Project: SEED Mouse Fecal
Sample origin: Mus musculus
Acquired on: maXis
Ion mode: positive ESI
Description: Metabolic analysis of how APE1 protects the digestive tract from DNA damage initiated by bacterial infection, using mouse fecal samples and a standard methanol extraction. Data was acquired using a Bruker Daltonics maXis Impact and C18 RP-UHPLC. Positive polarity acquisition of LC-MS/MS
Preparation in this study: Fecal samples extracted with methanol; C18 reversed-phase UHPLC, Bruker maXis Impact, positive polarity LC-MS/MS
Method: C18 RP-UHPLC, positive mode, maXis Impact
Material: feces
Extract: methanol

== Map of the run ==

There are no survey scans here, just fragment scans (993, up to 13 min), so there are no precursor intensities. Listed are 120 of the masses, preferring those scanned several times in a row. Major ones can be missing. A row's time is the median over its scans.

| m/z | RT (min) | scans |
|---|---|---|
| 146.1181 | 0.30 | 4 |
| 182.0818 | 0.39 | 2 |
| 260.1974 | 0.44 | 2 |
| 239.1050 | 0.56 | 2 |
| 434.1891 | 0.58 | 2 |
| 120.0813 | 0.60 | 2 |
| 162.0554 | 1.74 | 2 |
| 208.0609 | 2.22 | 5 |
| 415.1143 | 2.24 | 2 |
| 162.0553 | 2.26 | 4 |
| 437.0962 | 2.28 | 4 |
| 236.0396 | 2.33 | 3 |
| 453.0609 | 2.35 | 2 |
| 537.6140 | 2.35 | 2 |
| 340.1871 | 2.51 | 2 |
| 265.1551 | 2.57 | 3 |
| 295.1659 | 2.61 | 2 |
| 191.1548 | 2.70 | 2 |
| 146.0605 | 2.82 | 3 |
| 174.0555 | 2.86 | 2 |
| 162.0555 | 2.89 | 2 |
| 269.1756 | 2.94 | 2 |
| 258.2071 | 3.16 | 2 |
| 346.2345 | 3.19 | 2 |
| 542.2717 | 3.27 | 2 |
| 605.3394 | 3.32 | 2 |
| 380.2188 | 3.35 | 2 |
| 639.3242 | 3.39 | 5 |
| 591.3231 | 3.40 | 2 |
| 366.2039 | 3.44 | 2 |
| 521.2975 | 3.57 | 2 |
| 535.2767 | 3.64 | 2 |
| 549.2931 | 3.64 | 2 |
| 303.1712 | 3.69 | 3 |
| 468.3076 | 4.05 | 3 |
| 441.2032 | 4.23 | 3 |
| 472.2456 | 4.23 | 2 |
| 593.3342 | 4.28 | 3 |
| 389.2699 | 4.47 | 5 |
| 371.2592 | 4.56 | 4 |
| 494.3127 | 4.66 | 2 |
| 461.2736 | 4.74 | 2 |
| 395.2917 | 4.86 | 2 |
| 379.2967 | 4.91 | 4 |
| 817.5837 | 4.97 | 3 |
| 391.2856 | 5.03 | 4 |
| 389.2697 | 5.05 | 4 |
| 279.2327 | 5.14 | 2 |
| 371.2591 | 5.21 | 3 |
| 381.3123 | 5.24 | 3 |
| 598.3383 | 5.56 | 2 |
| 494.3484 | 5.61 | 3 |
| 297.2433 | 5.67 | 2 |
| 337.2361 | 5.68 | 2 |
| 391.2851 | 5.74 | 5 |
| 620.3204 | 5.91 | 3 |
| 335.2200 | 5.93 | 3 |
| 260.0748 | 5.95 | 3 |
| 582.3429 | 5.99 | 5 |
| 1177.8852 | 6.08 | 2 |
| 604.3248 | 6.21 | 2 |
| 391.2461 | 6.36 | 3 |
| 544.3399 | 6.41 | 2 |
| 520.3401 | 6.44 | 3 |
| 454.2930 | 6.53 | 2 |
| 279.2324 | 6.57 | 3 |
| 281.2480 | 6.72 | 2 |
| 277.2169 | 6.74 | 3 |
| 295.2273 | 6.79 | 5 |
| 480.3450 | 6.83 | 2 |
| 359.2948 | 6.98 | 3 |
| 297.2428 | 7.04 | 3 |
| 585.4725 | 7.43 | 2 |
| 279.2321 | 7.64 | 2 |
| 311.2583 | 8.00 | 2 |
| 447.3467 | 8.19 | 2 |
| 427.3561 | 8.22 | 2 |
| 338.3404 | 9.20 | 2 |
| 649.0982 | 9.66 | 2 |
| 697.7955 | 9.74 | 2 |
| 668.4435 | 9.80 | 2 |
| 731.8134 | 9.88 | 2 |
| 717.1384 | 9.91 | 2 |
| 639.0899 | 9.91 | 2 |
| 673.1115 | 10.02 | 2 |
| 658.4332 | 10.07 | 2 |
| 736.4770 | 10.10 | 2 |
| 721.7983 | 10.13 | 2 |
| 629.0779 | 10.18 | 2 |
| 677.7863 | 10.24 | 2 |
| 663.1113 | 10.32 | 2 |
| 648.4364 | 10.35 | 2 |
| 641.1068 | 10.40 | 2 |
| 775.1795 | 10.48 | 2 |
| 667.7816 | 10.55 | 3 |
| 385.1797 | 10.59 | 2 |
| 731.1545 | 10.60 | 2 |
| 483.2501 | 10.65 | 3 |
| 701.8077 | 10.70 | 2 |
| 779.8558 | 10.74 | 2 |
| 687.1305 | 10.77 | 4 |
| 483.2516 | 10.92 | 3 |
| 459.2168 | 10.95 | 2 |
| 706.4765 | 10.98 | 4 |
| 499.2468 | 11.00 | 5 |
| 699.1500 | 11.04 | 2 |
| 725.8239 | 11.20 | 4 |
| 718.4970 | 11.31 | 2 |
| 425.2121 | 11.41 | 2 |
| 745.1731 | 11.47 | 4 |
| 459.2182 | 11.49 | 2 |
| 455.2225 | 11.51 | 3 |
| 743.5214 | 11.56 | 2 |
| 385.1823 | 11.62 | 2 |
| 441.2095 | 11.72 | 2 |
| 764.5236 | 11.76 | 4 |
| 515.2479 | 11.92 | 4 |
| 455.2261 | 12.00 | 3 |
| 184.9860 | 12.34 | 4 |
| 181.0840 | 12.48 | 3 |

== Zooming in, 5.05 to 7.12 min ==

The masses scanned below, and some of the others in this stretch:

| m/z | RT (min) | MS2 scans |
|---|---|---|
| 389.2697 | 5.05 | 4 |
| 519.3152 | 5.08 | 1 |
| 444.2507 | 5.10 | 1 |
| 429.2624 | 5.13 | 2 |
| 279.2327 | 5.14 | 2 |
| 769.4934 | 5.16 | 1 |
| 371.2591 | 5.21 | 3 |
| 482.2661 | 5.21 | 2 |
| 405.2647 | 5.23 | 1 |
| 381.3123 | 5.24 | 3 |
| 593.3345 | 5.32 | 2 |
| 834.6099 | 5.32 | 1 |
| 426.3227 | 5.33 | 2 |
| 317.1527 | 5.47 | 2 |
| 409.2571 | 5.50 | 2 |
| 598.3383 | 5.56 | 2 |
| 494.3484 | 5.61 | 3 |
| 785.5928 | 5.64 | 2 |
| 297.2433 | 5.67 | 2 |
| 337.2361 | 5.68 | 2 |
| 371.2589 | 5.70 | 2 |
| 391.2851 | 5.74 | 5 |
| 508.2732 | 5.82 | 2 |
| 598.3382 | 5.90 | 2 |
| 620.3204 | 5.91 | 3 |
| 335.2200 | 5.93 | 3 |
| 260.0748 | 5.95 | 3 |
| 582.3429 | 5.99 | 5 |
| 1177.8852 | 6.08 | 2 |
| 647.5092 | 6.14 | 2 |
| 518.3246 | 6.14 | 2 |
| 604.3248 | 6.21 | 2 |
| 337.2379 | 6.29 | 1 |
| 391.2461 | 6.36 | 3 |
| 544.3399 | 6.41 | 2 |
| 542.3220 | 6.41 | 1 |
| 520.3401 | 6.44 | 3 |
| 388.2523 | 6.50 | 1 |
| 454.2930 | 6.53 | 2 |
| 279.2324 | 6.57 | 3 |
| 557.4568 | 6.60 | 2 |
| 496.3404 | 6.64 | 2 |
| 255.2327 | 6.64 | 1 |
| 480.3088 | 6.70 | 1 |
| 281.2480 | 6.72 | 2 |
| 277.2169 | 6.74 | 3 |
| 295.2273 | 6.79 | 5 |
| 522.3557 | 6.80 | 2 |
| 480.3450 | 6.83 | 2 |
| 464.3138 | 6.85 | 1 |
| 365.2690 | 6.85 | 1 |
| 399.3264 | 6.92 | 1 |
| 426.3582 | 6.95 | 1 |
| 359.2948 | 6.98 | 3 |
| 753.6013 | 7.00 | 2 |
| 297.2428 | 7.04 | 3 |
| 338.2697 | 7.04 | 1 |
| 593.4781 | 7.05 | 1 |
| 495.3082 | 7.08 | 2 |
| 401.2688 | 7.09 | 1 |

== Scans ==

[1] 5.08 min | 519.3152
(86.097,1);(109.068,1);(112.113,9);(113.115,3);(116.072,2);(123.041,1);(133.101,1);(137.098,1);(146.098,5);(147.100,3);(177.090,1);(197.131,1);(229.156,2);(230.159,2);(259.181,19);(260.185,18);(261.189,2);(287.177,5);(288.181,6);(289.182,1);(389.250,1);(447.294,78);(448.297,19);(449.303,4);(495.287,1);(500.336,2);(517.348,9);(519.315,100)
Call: C24H48NaO10+; most likely C24H48O10 as [M+Na]+. No structure assigned. This scan alone may not settle the call. Estimated probability 0.79.
Possible structures for C24H48O10 [M+Na]+ (probability):
0.16 CC(O)COC(C)COC(C)COC(C)COC(C)COC(C)COC(C)COCCC(=O)O
0.03 CC(O)COC(C)COC(C)COC(C)COC(C)COC(C)COC(C)COC(C)C(=O)O (in silico)
0.81 none of these
Annotated peaks:
519.315: precursor
447.294: C21H44NaO8+

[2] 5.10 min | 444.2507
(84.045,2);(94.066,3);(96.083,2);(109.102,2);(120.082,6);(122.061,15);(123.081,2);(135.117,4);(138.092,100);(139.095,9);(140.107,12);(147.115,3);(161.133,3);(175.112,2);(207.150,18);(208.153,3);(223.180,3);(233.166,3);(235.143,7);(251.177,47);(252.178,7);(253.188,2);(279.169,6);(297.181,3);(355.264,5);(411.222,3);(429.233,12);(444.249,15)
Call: Low-mass fragments fit 122.061 C7H8NO+, 120.082 C8H10N+.

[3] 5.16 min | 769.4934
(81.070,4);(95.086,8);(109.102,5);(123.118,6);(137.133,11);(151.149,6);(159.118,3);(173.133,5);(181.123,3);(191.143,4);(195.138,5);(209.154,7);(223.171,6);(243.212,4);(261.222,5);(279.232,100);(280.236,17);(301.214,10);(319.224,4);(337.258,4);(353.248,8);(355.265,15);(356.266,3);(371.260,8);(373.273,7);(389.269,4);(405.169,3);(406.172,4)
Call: Low-mass fragments fit 151.149 C11H19+, 137.133 C10H17+, 123.118 C9H15+, 109.102 C8H13+, 95.086 C7H11+.

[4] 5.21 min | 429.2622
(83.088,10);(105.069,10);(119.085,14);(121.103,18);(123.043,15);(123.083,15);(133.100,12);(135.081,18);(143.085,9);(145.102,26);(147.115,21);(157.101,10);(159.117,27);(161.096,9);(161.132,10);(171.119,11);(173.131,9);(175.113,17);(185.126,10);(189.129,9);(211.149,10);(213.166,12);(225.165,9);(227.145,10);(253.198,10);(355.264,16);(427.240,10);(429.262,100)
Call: Ion formula probably C24H38NaO5+. This scan alone may not settle the call. Estimated probability 0.77.
Annotated peaks:
429.262: precursor
227.145: C16H19O+
225.165: C17H21+
213.166: C16H21+
211.149: C16H19+
189.129: C13H17O+
175.113: C12H15O+
161.132: C12H17+
161.096: C11H13O+
159.117: C12H15+
145.102: C11H13+
143.085: C11H11+
135.081: C9H11O+
123.043: C5H8NaO2+
105.069: C8H9+

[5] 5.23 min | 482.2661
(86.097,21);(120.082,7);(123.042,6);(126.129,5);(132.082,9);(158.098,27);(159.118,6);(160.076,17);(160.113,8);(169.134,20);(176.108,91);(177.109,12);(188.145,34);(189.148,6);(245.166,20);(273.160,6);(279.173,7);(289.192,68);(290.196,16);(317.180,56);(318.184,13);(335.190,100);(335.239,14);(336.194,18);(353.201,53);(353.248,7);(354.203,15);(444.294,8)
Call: Low-mass fragments fit 160.113 C11H14N+, 159.118 C12H15+, 132.082 C9H10N+, 126.129 C8H16N+, 120.082 C8H10N+, 86.097 C5H12N+. Possible markers: 86.097 (leucine or isoleucine immonium).

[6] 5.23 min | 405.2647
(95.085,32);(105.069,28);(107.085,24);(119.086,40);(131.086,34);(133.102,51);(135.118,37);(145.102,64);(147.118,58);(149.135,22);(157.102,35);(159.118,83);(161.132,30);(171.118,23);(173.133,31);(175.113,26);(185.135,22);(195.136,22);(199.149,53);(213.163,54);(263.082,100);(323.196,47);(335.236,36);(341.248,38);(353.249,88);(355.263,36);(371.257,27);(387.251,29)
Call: The ion is C24H37O5+. Estimated probability 1.00. Class: Steroids and steroid derivatives.
Annotated peaks:
341.248: C23H33O2+
213.163: C16H21+
199.149: C15H19+
175.113: C12H15O+
173.133: C13H17+
171.118: C13H15+
159.118: C12H15+
157.102: C12H13+
147.118: C11H15+
145.102: C11H13+
135.118: C10H15+
133.102: C10H13+
131.086: C10H11+
119.086: C9H11+
107.085: C8H11+
105.069: C8H9+

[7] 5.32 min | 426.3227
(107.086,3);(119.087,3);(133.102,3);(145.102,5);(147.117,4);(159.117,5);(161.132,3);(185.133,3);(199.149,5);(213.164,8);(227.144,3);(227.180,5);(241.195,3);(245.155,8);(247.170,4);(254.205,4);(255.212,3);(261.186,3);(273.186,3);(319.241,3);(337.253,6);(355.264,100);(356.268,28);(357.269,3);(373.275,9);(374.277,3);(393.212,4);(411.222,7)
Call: C24H40O5, [M+NH4]+: cholic acid or an isomer (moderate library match). CC(CCC(=O)O)C1CCC2C3C(O)CC4CC(O)CCC4(C)C3CC(O)C12C.
Annotated peaks:
373.275: C24H37O3+
355.264: C24H35O2+
337.253: C24H33O+
227.180: C17H23+
227.144: C16H19O+
213.164: C16H21+
199.149: C15H19+
185.133: C14H17+
161.132: C12H17+
159.117: C12H15+
147.117: C11H15+
145.102: C11H13+
133.102: C10H13+
119.087: C9H11+
107.086: C8H11+

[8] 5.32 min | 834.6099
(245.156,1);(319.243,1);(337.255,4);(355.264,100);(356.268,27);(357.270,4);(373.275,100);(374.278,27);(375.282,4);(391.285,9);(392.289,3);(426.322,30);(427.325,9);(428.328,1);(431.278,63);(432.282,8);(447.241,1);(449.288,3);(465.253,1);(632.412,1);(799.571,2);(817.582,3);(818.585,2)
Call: Elutes with scan 7, and together they fit one molecule, C24H40O5, as [M+NH4]+ there and [2M+NH4]+ here. So this ion is probably C48H84NO10+.
Annotated peaks:
431.278: C33H35+
426.322: C24H44NO5+
391.285: C24H39O4+
373.275: C24H37O3+
355.264: C24H35O2+

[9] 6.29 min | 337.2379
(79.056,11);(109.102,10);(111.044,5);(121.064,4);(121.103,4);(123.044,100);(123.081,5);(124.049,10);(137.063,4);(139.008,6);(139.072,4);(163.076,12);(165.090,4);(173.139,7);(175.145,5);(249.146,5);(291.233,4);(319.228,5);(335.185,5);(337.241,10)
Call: The ion is C20H33O4+. Estimated probability 0.99.
Annotated peaks:
337.241: precursor
319.228: C20H31O3+
291.233: C19H31O2+
163.076: C10H11O2+
123.081: C8H11O+
123.044: C7H7O2+
111.044: C6H7O2+
109.102: C8H13+

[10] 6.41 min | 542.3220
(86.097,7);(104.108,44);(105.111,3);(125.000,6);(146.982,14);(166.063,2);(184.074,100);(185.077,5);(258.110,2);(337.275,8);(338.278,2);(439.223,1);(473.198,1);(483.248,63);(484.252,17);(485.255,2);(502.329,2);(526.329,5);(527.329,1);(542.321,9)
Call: The ion is C26H50NNaO7P+. Estimated probability 0.97.
Annotated peaks:
542.321: precursor
483.248: C23H41NaO7P+
146.982: C2H5NaO4P+
104.108: C5H14NO+
86.097: C5H12N+

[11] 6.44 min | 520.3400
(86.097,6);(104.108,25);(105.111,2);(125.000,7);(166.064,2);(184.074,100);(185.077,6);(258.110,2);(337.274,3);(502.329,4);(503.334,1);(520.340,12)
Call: lysophosphatidylcholine; LPC 18:2; C26H50NO7P; [M+H]+.
Annotated peaks:
520.340: precursor
502.329: C26H49NO6P+
184.074: C5H15NO4P+
125.000: C2H6O4P+
104.108: C5H14NO+
86.097: C5H12N+

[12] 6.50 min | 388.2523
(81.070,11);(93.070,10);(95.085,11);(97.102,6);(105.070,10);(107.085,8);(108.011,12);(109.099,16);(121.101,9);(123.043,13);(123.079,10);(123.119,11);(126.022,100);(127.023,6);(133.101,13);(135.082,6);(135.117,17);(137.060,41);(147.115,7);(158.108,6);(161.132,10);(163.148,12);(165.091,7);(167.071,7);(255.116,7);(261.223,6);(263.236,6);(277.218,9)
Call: C20H37NO4S, [M+H]+: FA 18:2 amide of taurine or an isomer (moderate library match).
Annotated peaks:
163.148: C12H19+
135.117: C10H15+
133.101: C10H13+
126.022: C2H8NO3S+
121.101: C9H13+
108.011: C2H6NO2S+
107.085: C8H11+
105.070: C8H9+
97.102: C7H13+
93.070: C7H9+
81.070: C6H9+

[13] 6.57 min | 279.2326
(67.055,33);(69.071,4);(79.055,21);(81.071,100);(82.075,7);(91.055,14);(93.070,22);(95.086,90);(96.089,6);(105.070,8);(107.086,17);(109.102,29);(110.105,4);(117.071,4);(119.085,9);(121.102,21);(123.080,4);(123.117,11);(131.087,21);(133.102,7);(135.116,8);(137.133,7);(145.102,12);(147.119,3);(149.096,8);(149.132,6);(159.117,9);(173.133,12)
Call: FA 18:3, C18H30O2, [M+H]+ (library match).
Annotated peaks:
149.132: C11H17+
149.096: C10H13O+
145.102: C11H13+
137.133: C10H17+
135.116: C10H15+
133.102: C10H13+
131.087: C10H11+
123.117: C9H15+
123.080: C8H11O+
121.102: C9H13+
119.085: C9H11+
117.071: C9H9+
109.102: C8H13+
107.086: C8H11+
105.070: C8H9+
95.086: C7H11+
93.070: C7H9+
91.055: C7H7+
81.071: C6H9+
79.055: C6H7+
69.071: C5H9+
67.055: C5H7+

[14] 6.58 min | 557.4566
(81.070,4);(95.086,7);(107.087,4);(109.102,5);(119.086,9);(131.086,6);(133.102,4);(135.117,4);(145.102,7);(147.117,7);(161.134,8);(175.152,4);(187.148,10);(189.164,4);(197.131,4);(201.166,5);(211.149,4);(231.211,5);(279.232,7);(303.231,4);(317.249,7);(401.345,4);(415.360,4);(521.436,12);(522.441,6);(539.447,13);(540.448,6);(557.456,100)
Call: Elutes with scan 13, and together they fit one molecule, C18H30O2, as [M+H]+ there and [2M+H]+ here. That would make the ion C36H61O4+.
Annotated peaks:
557.456: precursor
539.447: C36H59O3+
521.436: C36H57O2+
415.360: C28H47O2+
401.345: C27H45O2+
317.249: C21H33O2+
303.231: C20H31O2+
279.232: C18H31O2+
231.211: C17H27+
211.149: C16H19+
189.164: C14H21+
187.148: C14H19+
161.134: C12H17+
147.117: C11H15+
145.102: C11H13+
135.117: C10H15+
133.102: C10H13+
131.086: C10H11+
119.086: C9H11+
109.102: C8H13+
107.087: C8H11+
95.086: C7H11+
81.070: C6H9+

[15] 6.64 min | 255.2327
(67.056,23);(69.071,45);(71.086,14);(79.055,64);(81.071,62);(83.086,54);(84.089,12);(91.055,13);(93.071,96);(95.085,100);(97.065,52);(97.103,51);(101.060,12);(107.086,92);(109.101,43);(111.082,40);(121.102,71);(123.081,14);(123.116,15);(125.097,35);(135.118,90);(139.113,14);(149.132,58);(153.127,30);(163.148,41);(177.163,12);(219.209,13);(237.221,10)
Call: The ion is C16H31O2+. Estimated probability 1.00.
Annotated peaks:
177.163: C13H21+
153.127: C10H17O+
139.113: C9H15O+
135.118: C10H15+
125.097: C8H13O+
123.081: C8H11O+
121.102: C9H13+
109.101: C8H13+
107.086: C8H11+
101.060: C5H9O2+
97.065: C6H9O+
95.085: C7H11+
93.071: C7H9+
91.055: C7H7+
83.086: C6H11+
81.071: C6H9+
79.055: C6H7+
71.086: C5H11+

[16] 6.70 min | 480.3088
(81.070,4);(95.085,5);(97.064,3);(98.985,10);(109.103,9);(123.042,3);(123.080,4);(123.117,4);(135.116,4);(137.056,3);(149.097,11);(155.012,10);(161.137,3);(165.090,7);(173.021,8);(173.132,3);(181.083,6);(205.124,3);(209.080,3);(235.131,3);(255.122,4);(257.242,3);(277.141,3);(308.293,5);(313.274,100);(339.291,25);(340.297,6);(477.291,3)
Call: The ion is C23H47NO7P+. Estimated probability 0.98.
Annotated peaks:
339.291: C21H39O3+
313.274: C19H37O3+
173.021: C3H10O6P+
155.012: C3H8O5P+
149.097: C10H13O+
123.117: C9H15+
98.985: H4O4P+
95.085: C7H11+
81.070: C6H9+

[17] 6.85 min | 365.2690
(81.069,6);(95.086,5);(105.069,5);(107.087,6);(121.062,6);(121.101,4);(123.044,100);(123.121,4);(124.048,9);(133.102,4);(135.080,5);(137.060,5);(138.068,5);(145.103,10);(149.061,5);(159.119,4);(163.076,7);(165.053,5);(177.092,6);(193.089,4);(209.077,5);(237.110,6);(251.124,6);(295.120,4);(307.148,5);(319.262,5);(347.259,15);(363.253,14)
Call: Ion formula probably C22H37O4+. Estimated probability 0.74.
Annotated peaks:
347.259: C22H35O3+
177.092: C11H13O2+
163.076: C10H11O2+
149.061: C9H9O2+
137.060: C8H9O2+
133.102: C10H13+
123.044: C7H7O2+
121.101: C9H13+
107.087: C8H11+
95.086: C7H11+
81.069: C6H9+

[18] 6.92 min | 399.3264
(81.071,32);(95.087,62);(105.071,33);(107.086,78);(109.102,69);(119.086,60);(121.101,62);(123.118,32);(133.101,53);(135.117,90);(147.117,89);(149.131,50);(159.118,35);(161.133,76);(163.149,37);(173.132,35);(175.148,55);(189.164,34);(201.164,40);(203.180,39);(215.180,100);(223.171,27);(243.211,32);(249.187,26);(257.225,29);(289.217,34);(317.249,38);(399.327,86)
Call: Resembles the [M+H-2H2O]+ spectrum of 5beta-Cholestane-3alpha,7alpha,26-triol (CC(CO)CCCC(C)C1CCC2C3C(O)CC4CC(O)CCC4(C)C3CCC12C, m/z 385.3465); the precursor differs by +O -H2. (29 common, 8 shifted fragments) That gives C27H43O2+. Suggests CH2 oxidized to a carbonyl. The scaffold is a hypothesis.
Annotated peaks:
399.327: precursor
317.249: C21H33O2+
289.217: C19H29O2+
249.187: C16H25O2+
243.211: C18H27+
223.171: C14H23O2+
215.180: C16H23+
203.180: C15H23+
201.164: C15H21+
189.164: C14H21+
175.148: C13H19+
173.132: C13H17+
163.149: C12H19+
161.133: C12H17+
159.118: C12H15+
147.117: C11H15+
135.117: C10H15+
133.101: C10H13+
123.118: C9H15+
121.101: C9H13+
119.086: C9H11+
109.102: C8H13+
107.086: C8H11+
105.071: C8H9+
95.087: C7H11+

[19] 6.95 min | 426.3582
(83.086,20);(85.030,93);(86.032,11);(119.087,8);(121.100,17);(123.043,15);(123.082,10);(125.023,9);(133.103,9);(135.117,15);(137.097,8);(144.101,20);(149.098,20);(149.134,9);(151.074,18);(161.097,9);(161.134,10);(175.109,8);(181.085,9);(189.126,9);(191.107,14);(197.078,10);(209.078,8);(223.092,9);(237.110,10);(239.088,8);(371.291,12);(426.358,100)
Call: The ion is C25H48NO4+. Estimated probability 0.91.
Annotated peaks:
426.358: precursor
191.107: C12H15O2+
161.134: C12H17+
161.097: C11H13O+
149.098: C10H13O+
137.097: C9H13O+
135.117: C10H15+
133.103: C10H13+
123.082: C8H11O+
119.087: C9H11+
85.030: C4H5O2+
83.086: C6H11+

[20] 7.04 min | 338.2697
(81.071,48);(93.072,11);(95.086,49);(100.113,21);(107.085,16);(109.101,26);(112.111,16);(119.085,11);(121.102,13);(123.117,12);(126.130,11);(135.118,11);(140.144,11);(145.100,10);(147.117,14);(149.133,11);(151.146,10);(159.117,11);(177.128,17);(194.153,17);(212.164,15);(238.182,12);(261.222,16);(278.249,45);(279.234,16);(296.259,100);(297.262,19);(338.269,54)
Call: The ion is C20H36NO3+. Estimated probability 0.98.
Annotated peaks:
338.269: precursor
296.259: C18H34NO2+
279.234: C18H31O2+
278.249: C18H32NO+
261.222: C18H29O+
238.182: C14H24NO2+
177.128: C12H17O+
159.117: C12H15+
149.133: C11H17+
147.117: C11H15+
140.144: C9H18N+
135.118: C10H15+
123.117: C9H15+
121.102: C9H13+
119.085: C9H11+
109.101: C8H13+
107.085: C8H11+
100.113: C6H14N+
95.086: C7H11+
81.071: C6H9+

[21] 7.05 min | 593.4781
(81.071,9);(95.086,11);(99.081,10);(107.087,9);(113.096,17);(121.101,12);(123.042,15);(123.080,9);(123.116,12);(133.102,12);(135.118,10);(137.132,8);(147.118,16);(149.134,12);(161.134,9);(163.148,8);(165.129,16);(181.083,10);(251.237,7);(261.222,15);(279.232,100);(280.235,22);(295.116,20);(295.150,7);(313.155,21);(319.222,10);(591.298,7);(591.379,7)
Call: The ion is C36H65O6+. Estimated probability 1.00.
Annotated peaks:
279.232: C18H31O2+
261.222: C18H29O+
251.237: C17H31O+
165.129: C11H17O+
163.148: C12H19+
161.134: C12H17+
149.134: C11H17+
147.118: C11H15+
135.118: C10H15+
133.102: C10H13+
123.116: C9H15+
121.101: C9H13+
113.096: C7H13O+
107.087: C8H11+
99.081: C6H11O+
95.086: C7H11+
81.071: C6H9+

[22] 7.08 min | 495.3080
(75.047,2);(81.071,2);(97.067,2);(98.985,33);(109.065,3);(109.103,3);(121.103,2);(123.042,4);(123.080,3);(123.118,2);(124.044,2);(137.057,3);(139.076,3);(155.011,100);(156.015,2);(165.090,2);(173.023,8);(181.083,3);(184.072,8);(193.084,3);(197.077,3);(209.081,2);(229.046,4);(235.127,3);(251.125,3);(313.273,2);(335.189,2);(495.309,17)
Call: Tentatively the lipid LPG O-18:2 (C24H47O8P, [M+H]+). Estimated probability 0.57.
Annotated peaks:
495.309: precursor
173.023: C3H10O6P+
155.011: C3H8O5P+
98.985: H4O4P+

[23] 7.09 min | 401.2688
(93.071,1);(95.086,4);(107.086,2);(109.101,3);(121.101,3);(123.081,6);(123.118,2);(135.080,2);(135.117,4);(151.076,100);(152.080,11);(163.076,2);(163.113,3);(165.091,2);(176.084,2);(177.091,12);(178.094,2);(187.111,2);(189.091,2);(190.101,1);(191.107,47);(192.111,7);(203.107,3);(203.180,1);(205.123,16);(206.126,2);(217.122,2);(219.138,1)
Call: [M+H]+ of C25H36O4; best candidate, uncertain: 11'-carboxy-gamma-tocotrienol, CC(=CCCC1(C)CCc2cc(O)c(C)c(C)c2O1)CCC=C(C)CCC(=O)O. Estimated probability 0.58.
Possible structures for C25H36O4 [M+H]+ (probability):
0.58 11'-carboxy-gamma-tocotrienol, CC(=CCCC1(C)CCc2cc(O)c(C)c(C)c2O1)CCC=C(C)CCC(=O)O
0.42 none of these
Annotated peaks:
205.123: C13H17O2+
191.107: C12H15O2+
177.091: C11H13O2+
151.076: C9H11O2+
123.081: C8H11O+
95.086: C7H11+

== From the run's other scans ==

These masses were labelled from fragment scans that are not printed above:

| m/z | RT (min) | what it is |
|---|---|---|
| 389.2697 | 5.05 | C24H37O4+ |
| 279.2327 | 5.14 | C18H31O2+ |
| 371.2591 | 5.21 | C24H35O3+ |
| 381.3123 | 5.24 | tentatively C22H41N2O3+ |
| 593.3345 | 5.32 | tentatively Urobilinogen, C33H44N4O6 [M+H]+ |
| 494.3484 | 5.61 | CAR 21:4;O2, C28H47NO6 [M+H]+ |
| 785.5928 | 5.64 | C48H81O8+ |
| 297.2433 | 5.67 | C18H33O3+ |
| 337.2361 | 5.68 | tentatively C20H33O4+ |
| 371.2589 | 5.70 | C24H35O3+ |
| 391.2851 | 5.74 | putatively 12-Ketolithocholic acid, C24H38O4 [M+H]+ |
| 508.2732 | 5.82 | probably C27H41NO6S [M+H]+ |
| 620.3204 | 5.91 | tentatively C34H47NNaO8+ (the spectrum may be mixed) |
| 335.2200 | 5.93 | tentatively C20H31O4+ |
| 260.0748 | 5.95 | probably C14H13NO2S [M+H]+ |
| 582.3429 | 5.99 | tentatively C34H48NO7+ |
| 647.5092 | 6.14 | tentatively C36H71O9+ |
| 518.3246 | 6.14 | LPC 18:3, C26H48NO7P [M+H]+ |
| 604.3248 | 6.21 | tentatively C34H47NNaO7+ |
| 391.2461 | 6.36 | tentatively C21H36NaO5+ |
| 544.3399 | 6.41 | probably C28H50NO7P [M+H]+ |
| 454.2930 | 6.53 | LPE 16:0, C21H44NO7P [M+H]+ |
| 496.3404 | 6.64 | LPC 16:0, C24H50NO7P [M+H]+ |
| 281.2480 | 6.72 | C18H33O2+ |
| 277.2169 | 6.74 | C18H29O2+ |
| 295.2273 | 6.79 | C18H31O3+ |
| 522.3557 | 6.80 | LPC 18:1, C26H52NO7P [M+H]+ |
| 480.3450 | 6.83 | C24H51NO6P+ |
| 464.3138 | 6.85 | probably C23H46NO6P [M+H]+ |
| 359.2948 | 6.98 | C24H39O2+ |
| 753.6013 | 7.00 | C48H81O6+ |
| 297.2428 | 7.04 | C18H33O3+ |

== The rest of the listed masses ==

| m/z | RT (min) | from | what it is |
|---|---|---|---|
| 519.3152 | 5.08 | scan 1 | probably C24H48O10 [M+Na]+ |
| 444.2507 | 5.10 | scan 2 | unknown |
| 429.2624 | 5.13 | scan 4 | tentatively C24H38NaO5+ |
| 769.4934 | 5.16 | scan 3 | unknown |
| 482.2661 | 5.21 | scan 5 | unknown |
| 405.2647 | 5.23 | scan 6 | C24H37O5+ |
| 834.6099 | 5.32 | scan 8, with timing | probably [2M+NH4]+ of the molecule that gives 426.3227 (tentatively cholic acid or an isomer) |
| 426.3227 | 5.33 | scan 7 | tentatively cholic acid or an isomer, C24H40O5 [M+NH4]+ |
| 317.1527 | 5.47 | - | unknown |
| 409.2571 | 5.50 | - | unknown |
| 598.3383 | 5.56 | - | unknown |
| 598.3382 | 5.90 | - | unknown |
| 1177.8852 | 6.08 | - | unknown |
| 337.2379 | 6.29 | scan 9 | C20H33O4+ |
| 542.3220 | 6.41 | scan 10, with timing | probably [M+Na]+ of the molecule that gives 520.3401 (LPC 18:2) |
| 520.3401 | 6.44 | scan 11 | LPC 18:2, C26H50NO7P [M+H]+ |
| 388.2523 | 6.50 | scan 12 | tentatively FA 18:2 amide of taurine or an isomer, C20H37NO4S [M+H]+ |
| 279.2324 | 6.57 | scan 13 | putatively FA 18:3, C18H30O2 [M+H]+ |
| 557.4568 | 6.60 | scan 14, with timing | probably [2M+H]+ of the molecule that gives 279.2324 (putatively FA 18:3) |
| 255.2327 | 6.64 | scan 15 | C16H31O2+ |
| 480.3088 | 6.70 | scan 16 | C23H47NO7P+ |
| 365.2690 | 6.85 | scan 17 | tentatively C22H37O4+ |
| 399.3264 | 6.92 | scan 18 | C27H43O2+ |
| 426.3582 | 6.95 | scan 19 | C25H48NO4+ |
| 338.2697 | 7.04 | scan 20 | C20H36NO3+ |
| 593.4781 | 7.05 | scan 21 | C36H65O6+ |
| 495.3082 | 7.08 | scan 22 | tentatively LPG O-18:2, C24H47O8P [M+H]+ |
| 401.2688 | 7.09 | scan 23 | tentatively 11'-carboxy-gamma-tocotrienol, C25H36O4 [M+H]+ |

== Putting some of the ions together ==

- At 5.33 min, 2 masses probably come from one molecule, tentatively cholic acid or an isomer (C24H40O5): 426.3227 [M+NH4]+ and 834.6099 [2M+NH4]+.
- At 6.44 min, 2 masses probably come from one molecule, LPC 18:2 (C26H50NO7P): 520.3401 [M+H]+ and 542.3220 [M+Na]+.
- At 6.57 min, 2 masses probably come from one molecule, putatively FA 18:3 (C18H30O2): 279.2324 [M+H]+ and 557.4568 [2M+H]+.